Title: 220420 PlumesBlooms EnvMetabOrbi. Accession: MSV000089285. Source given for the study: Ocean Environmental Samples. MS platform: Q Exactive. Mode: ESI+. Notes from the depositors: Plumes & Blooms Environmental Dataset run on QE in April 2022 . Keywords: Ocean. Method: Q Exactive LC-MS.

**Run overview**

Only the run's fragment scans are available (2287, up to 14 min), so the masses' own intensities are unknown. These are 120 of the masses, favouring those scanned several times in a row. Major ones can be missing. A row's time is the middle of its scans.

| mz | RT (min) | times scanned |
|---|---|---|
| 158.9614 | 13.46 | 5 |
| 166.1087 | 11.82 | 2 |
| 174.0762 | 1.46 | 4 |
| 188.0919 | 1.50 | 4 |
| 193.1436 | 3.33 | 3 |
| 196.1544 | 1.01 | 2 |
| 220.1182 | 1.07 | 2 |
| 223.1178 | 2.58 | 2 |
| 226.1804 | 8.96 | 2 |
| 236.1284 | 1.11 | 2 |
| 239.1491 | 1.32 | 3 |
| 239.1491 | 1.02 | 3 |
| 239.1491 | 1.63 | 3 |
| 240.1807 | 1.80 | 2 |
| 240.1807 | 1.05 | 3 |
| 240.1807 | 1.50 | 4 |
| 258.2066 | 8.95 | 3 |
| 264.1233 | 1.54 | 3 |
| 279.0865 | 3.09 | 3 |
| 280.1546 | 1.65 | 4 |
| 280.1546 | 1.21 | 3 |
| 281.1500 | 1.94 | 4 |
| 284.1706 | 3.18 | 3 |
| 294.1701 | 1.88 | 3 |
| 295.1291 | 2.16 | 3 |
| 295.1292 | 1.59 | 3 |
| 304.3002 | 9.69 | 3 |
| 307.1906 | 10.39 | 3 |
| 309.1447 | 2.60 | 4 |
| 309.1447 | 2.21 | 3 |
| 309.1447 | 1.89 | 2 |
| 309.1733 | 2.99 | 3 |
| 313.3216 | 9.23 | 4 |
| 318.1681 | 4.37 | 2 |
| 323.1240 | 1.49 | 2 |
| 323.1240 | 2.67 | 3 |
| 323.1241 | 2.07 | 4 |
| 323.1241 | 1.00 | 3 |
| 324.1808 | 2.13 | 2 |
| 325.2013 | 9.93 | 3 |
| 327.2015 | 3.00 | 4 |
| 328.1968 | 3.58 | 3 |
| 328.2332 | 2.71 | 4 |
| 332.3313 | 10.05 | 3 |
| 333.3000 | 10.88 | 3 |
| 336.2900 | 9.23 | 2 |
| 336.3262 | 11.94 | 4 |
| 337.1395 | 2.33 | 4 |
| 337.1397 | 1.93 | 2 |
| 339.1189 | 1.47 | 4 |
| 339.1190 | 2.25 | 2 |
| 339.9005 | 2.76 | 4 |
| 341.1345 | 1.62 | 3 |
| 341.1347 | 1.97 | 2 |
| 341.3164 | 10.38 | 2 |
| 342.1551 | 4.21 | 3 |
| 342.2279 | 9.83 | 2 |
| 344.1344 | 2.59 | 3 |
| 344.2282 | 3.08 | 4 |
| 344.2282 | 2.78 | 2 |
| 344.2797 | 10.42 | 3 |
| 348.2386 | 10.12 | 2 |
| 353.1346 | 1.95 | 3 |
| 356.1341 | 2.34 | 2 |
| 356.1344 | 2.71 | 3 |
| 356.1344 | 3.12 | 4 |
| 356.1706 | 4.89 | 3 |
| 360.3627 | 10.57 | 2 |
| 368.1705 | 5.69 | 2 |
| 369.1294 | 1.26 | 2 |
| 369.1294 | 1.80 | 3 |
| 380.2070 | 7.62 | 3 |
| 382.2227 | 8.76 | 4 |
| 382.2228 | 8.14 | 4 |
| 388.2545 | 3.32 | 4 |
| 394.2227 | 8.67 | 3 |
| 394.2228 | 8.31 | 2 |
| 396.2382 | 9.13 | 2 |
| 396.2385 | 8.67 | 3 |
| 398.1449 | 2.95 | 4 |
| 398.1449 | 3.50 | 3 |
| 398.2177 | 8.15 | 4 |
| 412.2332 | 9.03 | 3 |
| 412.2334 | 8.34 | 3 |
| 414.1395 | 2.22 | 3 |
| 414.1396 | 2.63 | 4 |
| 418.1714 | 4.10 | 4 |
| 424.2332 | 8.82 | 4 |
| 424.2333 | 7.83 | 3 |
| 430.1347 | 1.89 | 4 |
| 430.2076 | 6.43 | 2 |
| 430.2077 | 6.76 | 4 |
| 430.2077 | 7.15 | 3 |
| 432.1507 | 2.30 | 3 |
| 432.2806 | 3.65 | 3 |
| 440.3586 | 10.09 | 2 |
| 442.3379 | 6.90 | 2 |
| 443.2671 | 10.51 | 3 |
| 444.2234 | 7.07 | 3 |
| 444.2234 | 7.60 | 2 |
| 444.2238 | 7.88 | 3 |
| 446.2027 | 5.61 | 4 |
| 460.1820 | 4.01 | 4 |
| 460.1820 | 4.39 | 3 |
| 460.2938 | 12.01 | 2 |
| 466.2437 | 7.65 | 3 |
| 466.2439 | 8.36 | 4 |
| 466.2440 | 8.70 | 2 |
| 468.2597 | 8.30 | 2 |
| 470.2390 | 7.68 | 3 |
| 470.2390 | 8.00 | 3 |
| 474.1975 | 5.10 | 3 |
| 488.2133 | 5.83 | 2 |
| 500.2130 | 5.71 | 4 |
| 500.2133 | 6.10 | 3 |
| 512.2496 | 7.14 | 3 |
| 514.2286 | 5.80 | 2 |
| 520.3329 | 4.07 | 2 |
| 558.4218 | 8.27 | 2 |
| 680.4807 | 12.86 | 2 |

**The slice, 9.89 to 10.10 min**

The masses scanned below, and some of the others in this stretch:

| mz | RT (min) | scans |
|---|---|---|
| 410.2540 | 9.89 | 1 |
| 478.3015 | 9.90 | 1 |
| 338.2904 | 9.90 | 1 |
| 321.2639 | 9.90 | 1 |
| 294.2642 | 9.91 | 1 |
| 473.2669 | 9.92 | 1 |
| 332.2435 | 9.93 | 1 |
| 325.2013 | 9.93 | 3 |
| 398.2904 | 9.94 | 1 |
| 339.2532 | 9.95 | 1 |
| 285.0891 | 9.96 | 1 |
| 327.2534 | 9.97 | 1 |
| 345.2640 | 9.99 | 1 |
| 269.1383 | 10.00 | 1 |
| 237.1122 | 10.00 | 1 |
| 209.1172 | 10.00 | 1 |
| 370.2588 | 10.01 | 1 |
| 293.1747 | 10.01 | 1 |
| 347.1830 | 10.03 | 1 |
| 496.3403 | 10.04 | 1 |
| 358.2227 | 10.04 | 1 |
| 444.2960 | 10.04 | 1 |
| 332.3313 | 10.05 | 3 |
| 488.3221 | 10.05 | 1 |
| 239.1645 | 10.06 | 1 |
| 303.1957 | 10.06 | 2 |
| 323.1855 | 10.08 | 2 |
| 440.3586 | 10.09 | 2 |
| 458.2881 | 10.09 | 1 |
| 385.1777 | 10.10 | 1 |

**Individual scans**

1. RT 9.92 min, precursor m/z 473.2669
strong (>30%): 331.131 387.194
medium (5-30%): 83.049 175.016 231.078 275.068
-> Fragments with one fitting formula: 83.049 C5H7O+. Tentative formulas, best first: C24H42O7P+ 0.49.

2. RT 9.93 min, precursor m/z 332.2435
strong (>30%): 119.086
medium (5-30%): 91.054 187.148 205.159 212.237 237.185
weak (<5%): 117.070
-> The ion is C17H34NO5+. This scan alone may not settle the call.
Peaks:
  m/z 237.185 C15H25O2+
  m/z 212.237 C14H30N+
  m/z 205.159 C14H21O+
  m/z 187.148 C14H19+
  m/z 119.086 C9H11+
  m/z 117.070 C9H9+
  m/z 91.054 C7H7+

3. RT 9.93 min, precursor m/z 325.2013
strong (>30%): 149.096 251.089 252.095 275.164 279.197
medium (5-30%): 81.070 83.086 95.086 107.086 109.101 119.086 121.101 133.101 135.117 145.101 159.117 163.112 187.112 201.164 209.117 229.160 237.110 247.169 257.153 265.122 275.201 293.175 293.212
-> C18H29O5+; most likely C18H28O5 as [M+H]+. No structure assigned.
Peaks:
  m/z 293.175 C17H25O4+ (CH4O lost)
  m/z 279.197 C17H27O3+ (CH2O2 lost)
  m/z 275.164 C17H23O3+
  m/z 257.153 C17H21O2+
  m/z 247.169 C16H23O2+ (C2H6O3 lost)
  m/z 229.160 C16H21O+
  m/z 209.117 C12H17O3+
  m/z 201.164 C15H21+
  m/z 163.112 C11H15O+
  m/z 159.117 C12H15+
  m/z 149.096 C10H13O+
  m/z 145.101 C11H13+
  m/z 135.117 C10H15+
  m/z 133.101 C10H13+
  m/z 121.101 C9H13+
  m/z 119.086 C9H11+
  m/z 109.101 C8H13+
  m/z 107.086 C8H11+
  m/z 95.086 C7H11+
  m/z 83.086 C6H11+
  m/z 81.070 C6H9+

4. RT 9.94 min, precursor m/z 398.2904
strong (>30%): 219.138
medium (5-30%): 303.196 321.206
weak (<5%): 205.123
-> Best ion formula, uncertain: C22H40NO5+. This scan alone may not settle the call. Much of the strong signal is not assigned to this ion.

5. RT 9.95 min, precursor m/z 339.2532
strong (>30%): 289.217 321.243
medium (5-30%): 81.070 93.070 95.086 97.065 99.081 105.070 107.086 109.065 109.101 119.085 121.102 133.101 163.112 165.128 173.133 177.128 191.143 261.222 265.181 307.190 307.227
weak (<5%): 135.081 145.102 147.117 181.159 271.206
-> C20H35O4+; most likely C20H34O4 as [M+H]+. No structure assigned.
Peaks:
  m/z 321.243 C20H33O3+ (H2O lost)
  m/z 307.227 C19H31O3+ (CH4O lost)
  m/z 289.217 C19H29O2+
  m/z 271.206 C19H27O+
  m/z 265.181 C16H25O3+ (C4H10O lost)
  m/z 261.222 C18H29O+ (C2H6O3 lost)
  m/z 191.143 C13H19O+
  m/z 181.159 C12H21O+
  m/z 177.128 C12H17O+
  m/z 173.133 C13H17+
  m/z 165.128 C11H17O+
  m/z 163.112 C11H15O+
  m/z 147.117 C11H15+
  m/z 145.102 C11H13+
  m/z 135.081 C9H11O+
  m/z 133.101 C10H13+
  m/z 121.102 C9H13+
  m/z 119.085 C9H11+
  m/z 109.101 C8H13+
  m/z 109.065 C7H9O+
  m/z 107.086 C8H11+
  m/z 105.070 C8H9+
  m/z 99.081 C6H11O+
  m/z 97.065 C6H9O+
  m/z 95.086 C7H11+
  m/z 93.070 C7H9+
  m/z 81.070 C6H9+

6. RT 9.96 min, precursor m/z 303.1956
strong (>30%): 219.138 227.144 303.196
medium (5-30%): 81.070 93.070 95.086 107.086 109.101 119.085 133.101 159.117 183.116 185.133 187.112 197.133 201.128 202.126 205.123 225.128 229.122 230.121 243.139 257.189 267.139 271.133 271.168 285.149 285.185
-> The ion is C19H27O3+.
Peaks:
  m/z 303.196 C19H27O3+ precursor
  m/z 285.185 C19H25O2+ (H2O lost)
  m/z 257.189 C18H25O+ (CH2O2 lost)
  m/z 243.139 C16H19O2+ (C3H8O lost)
  m/z 229.122 C15H17O2+ (C4H10O lost)
  m/z 227.144 C16H19O+ (C3H8O2 lost)
  m/z 225.128 C16H17O+
  m/z 219.138 C14H19O2+ (C5H8O lost)
  m/z 205.123 C13H17O2+ (C6H10O lost)
  m/z 201.128 C14H17O+
  m/z 197.133 C15H17+
  m/z 187.112 C13H15O+
  m/z 185.133 C14H17+
  m/z 183.116 C14H15+
  m/z 159.117 C12H15+
  m/z 133.101 C10H13+
  m/z 119.085 C9H11+
  m/z 109.101 C8H13+
  m/z 107.086 C8H11+
  m/z 95.086 C7H11+
  m/z 93.070 C7H9+
  m/z 81.070 C6H9+

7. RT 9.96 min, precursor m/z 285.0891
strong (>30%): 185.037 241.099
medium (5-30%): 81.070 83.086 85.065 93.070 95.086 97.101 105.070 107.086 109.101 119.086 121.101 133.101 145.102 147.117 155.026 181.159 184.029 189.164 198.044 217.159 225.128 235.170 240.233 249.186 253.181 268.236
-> Precursor loses CO2 to 241.099. Fragments with one fitting formula: 147.117 C11H15+, 145.102 C11H13+, 133.101 C10H13+, 121.101 C9H13+, 119.086 C9H11+, 109.101 C8H13+, 107.086 C8H11+, 105.070 C8H9+, 97.101 C7H13+, 95.086 C7H11+, 93.070 C7H9+, 85.065 C5H9O+, 83.086 C6H11+, 81.070 C6H9+. Tentative formulas, best first: C13H18O5P+ 0.21; C14H18ClO4+ 0.10.

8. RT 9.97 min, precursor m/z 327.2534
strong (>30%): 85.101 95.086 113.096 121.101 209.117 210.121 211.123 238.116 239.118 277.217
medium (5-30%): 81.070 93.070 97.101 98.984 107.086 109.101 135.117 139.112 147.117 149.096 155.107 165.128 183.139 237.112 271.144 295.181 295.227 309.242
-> C19H35O4+; most likely C19H34O4 as [M+H]+. No structure assigned. Much of the strong signal is not assigned to this ion.

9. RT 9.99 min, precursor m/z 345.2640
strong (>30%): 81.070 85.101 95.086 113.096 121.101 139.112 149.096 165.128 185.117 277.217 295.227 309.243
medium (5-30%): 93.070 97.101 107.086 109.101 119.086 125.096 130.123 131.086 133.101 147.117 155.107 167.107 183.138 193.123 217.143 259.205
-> Tentatively the lipid FA 18:1;O3 methyl ester (C19H36O5, [M+H]+).
Peaks:
  m/z 309.243 C19H33O3+ (2 H2O lost)
  m/z 295.227 C18H31O3+
  m/z 277.217 C18H29O2+
  m/z 259.205 C18H27O+
  m/z 217.143 C11H21O4+
  m/z 185.117 C10H17O3+
  m/z 183.138 C11H19O2+
  m/z 167.107 C10H15O2+
  m/z 165.128 C11H17O+
  m/z 155.107 C9H15O2+
  m/z 149.096 C10H13O+
  m/z 147.117 C11H15+
  m/z 139.112 C9H15O+
  m/z 133.101 C10H13+
  m/z 131.086 C10H11+
  m/z 125.096 C8H13O+
  m/z 121.101 C9H13+
  m/z 119.086 C9H11+
  m/z 113.096 C7H13O+
  m/z 109.101 C8H13+
  m/z 107.086 C8H11+
  m/z 97.101 C7H13+
  m/z 95.086 C7H11+
  m/z 93.070 C7H9+
  m/z 85.101 C6H13+
  m/z 81.070 C6H9+

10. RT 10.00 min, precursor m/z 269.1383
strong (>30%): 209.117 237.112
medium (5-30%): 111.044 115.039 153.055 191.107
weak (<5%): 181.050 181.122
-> The ion is C14H21O5+.
Peaks:
  m/z 237.112 C13H17O4+ (CH4O lost)
  m/z 209.117 C12H17O3+ (C2H4O2 lost)
  m/z 191.107 C12H15O2+ (C2H6O3 lost)
  m/z 181.122 C11H17O2+ (C3H4O3 lost)
  m/z 181.050 C9H9O4+ (C5H12O lost)
  m/z 153.055 C8H9O3+
  m/z 115.039 C5H7O3+
  m/z 111.044 C6H7O2+

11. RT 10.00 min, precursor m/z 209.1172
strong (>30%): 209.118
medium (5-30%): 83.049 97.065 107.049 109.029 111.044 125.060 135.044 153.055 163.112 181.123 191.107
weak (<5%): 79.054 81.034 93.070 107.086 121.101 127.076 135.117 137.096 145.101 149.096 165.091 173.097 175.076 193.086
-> The ion is C12H17O3+.
Peaks:
  m/z 209.118 C12H17O3+ precursor
  m/z 193.086 C11H13O3+ (CH4 lost)
  m/z 191.107 C12H15O2+ (H2O lost)
  m/z 181.123 C11H17O2+ (CO lost)
  m/z 175.076 C11H11O2+
  m/z 173.097 C12H13O+ (2 H2O lost)
  m/z 165.091 C10H13O2+ (C2H4O lost)
  m/z 163.112 C11H15O+ (CH2O2 lost)
  m/z 153.055 C8H9O3+ (C4H8 lost)
  m/z 149.096 C10H13O+ (C2H4O2 lost)
  m/z 145.101 C11H13+ (CH2O2 + H2O lost)
  m/z 137.096 C9H13O+ (C3H4O2 lost)
  m/z 135.117 C10H15+ (C2H2O3 lost)
  m/z 135.044 C8H7O2+ (C4H10O lost)
  m/z 127.076 C7H11O2+ (C5H6O lost)
  m/z 125.060 C7H9O2+ (C5H8O lost)
  m/z 121.101 C9H13+ (C3H4O3 lost)
  m/z 111.044 C6H7O2+ (C6H10O lost)
  m/z 109.029 C6H5O2+
  m/z 107.086 C8H11+
  m/z 107.049 C7H7O+
  m/z 97.065 C6H9O+
  m/z 93.070 C7H9+
  m/z 83.049 C5H7O+
  m/z 81.034 C5H5O+
  m/z 79.054 C6H7+

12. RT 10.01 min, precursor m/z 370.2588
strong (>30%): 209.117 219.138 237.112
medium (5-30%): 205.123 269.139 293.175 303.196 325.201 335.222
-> C20H36NO5+; most likely C20H32O5 as [M+NH4]+. No structure assigned. Much of the strong signal is not assigned to this ion.

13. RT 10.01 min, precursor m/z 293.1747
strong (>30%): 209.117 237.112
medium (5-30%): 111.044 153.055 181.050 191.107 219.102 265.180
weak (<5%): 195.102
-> The ion is C17H25O4+.
Peaks:
  m/z 265.180 C16H25O3+ (CO lost)
  m/z 237.112 C13H17O4+ (C4H8 lost)
  m/z 219.102 C13H15O3+ (C4H10O lost)
  m/z 209.117 C12H17O3+ (C5H8O lost)
  m/z 195.102 C11H15O3+ (C6H10O lost)
  m/z 191.107 C12H15O2+
  m/z 181.050 C9H9O4+
  m/z 153.055 C8H9O3+
  m/z 111.044 C6H7O2+

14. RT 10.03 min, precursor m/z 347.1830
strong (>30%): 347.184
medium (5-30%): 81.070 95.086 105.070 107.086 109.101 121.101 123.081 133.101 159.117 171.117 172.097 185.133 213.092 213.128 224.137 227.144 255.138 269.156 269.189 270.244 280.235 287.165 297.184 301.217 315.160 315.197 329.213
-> Best ion formula, uncertain: C18H28NaO5+. This scan alone may not settle the call.
Peaks:
  m/z 347.184 C18H28NaO5+ precursor
  m/z 287.165 C18H23O3+
  m/z 255.138 C17H19O2+
  m/z 227.144 C16H19O+
  m/z 213.128 C15H17O+
  m/z 185.133 C14H17+
  m/z 171.117 C13H15+
  m/z 159.117 C12H15+
  m/z 133.101 C10H13+
  m/z 123.081 C8H11O+
  m/z 121.101 C9H13+
  m/z 109.101 C8H13+
  m/z 107.086 C8H11+
  m/z 105.070 C8H9+
  m/z 95.086 C7H11+
  m/z 81.070 C6H9+

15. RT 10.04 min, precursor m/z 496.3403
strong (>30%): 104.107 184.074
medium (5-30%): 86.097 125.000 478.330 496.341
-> lysophosphatidylcholine; LPC 16:0; C24H50NO7P; [M+H]+.
Peaks:
  m/z 496.341 C24H51NO7P+ precursor
  m/z 478.330 C24H49NO6P+ (H2O lost)
  m/z 184.074 C5H15NO4P+
  m/z 125.000 C2H6O4P+
  m/z 104.107 C5H14NO+
  m/z 86.097 C5H12N+

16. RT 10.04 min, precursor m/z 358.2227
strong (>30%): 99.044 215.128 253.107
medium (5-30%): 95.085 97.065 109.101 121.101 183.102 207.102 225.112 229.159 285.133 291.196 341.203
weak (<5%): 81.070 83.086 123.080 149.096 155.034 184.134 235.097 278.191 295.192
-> Best ion formula, uncertain: C18H32NO6+.
Peaks:
  m/z 285.133 C14H21O6+ (C4H11N lost)
  m/z 229.159 C16H21O+
  m/z 225.112 C12H17O4+
  m/z 215.128 C11H19O4+
  m/z 184.134 C10H18NO2+
  m/z 183.102 C10H15O3+
  m/z 155.034 C7H7O4+
  m/z 149.096 C10H13O+
  m/z 123.080 C8H11O+
  m/z 121.101 C9H13+
  m/z 109.101 C8H13+
  m/z 99.044 C5H7O2+
  m/z 97.065 C6H9O+
  m/z 95.085 C7H11+
  m/z 83.086 C6H11+
  m/z 81.070 C6H9+

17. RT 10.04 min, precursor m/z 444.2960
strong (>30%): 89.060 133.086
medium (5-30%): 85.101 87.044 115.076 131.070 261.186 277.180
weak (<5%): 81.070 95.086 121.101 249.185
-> Best ion formula, uncertain: C23H42NO7+. Another ion of the same compound would help confirm this.
Peaks:
  m/z 249.185 C16H25O2+
  m/z 133.086 C6H13O3+
  m/z 131.070 C6H11O3+
  m/z 121.101 C9H13+
  m/z 115.076 C6H11O2+
  m/z 95.086 C7H11+
  m/z 89.060 C4H9O2+
  m/z 87.044 C4H7O2+
  m/z 85.101 C6H13+
  m/z 81.070 C6H9+

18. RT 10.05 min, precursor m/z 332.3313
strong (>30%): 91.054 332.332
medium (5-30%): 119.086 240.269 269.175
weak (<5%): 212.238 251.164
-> Benzyl-dimethyl-tetradecylammonium, CCCCCCCCCCCCCC[N+](C)(C)Cc1ccccc1 or a close isomer (C23H42N, [M]+). Class: Benzene and substituted derivatives.
Peaks:
  m/z 332.332 C23H42N+ precursor
  m/z 240.269 C16H34N+ (C7H8 lost)
  m/z 212.238 C14H30N+
  m/z 119.086 C9H11+
  m/z 91.054 C7H7+

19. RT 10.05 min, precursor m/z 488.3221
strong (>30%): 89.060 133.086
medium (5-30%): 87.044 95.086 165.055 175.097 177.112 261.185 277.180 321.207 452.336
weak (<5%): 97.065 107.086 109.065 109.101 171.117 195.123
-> Best ion formula, uncertain: C25H46NO8+.
Peaks:
  m/z 261.185 C17H25O2+
  m/z 195.123 C8H19O5+
  m/z 177.112 C8H17O4+
  m/z 175.097 C8H15O4+
  m/z 171.117 C13H15+
  m/z 165.055 C9H9O3+
  m/z 133.086 C6H13O3+
  m/z 109.101 C8H13+
  m/z 109.065 C7H9O+
  m/z 107.086 C8H11+
  m/z 97.065 C6H9O+
  m/z 95.086 C7H11+
  m/z 89.060 C4H9O2+
  m/z 87.044 C4H7O2+

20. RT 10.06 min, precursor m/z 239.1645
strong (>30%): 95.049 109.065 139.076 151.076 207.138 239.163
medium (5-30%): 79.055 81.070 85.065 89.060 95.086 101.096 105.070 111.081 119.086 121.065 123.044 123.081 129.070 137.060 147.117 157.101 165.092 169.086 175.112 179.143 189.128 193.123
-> The ion is C14H23O3+.
Peaks:
  m/z 239.163 C14H23O3+ precursor
  m/z 207.138 C13H19O2+ (CH4O lost)
  m/z 193.123 C12H17O2+ (C2H6O lost)
  m/z 189.128 C13H17O+
  m/z 179.143 C12H19O+ (C2H4O2 lost)
  m/z 175.112 C12H15O+
  m/z 169.086 C9H13O3+ (C5H10 lost)
  m/z 165.092 C10H13O2+ (C4H10O lost)
  m/z 157.101 C12H13+
  m/z 151.076 C9H11O2+ (C5H12O lost)
  m/z 147.117 C11H15+ (C3H8O3 lost)
  m/z 139.076 C8H11O2+
  m/z 137.060 C8H9O2+
  m/z 129.070 C10H9+
  m/z 123.081 C8H11O+
  m/z 123.044 C7H7O2+
  m/z 121.065 C8H9O+
  m/z 119.086 C9H11+
  m/z 111.081 C7H11O+
  m/z 109.065 C7H9O+
  m/z 105.070 C8H9+
  m/z 101.096 C6H13O+
  m/z 95.086 C7H11+
  m/z 95.049 C6H7O+
  m/z 85.065 C5H9O+
  m/z 81.070 C6H9+
  m/z 79.055 C6H7+

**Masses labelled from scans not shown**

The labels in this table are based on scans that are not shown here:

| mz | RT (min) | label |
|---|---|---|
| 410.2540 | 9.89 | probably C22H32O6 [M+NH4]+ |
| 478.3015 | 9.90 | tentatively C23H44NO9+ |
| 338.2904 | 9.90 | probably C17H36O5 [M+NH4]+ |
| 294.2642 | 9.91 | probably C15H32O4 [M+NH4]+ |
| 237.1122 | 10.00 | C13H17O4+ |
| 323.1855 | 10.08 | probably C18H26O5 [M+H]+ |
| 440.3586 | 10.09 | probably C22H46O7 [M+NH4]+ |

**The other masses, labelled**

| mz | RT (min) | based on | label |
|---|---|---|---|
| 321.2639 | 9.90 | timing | probably [M+H]+ of the molecule that gives 338.2904 (C17H36O5) |
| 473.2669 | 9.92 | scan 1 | unlabelled |
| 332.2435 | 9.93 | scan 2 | probably C17H34NO5+ |
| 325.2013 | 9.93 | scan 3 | probably C18H28O5 [M+H]+ |
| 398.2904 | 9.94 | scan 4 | tentatively C22H40NO5+ (the spectrum may be mixed) |
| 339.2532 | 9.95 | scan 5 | probably C20H34O4 [M+H]+ |
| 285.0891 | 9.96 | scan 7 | unlabelled |
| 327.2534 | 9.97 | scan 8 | probably C19H34O4 [M+H]+ (the spectrum may be mixed) |
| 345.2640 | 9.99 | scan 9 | tentatively FA 18:1;O3 methyl ester, C19H36O5 [M+H]+ |
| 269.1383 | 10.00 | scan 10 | C14H21O5+ |
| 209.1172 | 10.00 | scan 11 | C12H17O3+ |
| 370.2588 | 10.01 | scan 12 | probably C20H32O5 [M+NH4]+ (the spectrum may be mixed) |
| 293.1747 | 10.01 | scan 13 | C17H25O4+ |
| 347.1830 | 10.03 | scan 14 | tentatively C18H28NaO5+ |
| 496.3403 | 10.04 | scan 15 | LPC 16:0, C24H50NO7P [M+H]+ |
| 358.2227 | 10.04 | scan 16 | tentatively C18H32NO6+ |
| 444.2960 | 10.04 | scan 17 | tentatively C23H42NO7+ |
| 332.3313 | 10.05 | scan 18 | Benzyl-dimethyl-tetradecylammonium or an isomer, C23H42N [M]+, usually a lab contaminant |
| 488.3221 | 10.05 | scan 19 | tentatively C25H46NO8+ |
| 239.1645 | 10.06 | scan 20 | C14H23O3+ |
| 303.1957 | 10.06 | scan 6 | C19H27O3+ |
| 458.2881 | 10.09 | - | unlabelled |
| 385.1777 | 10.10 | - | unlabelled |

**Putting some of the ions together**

- At 9.90 min, 2 masses probably come from one molecule, C17H36O5: 338.2904 [M+NH4]+ and 321.2639 [M+H]+.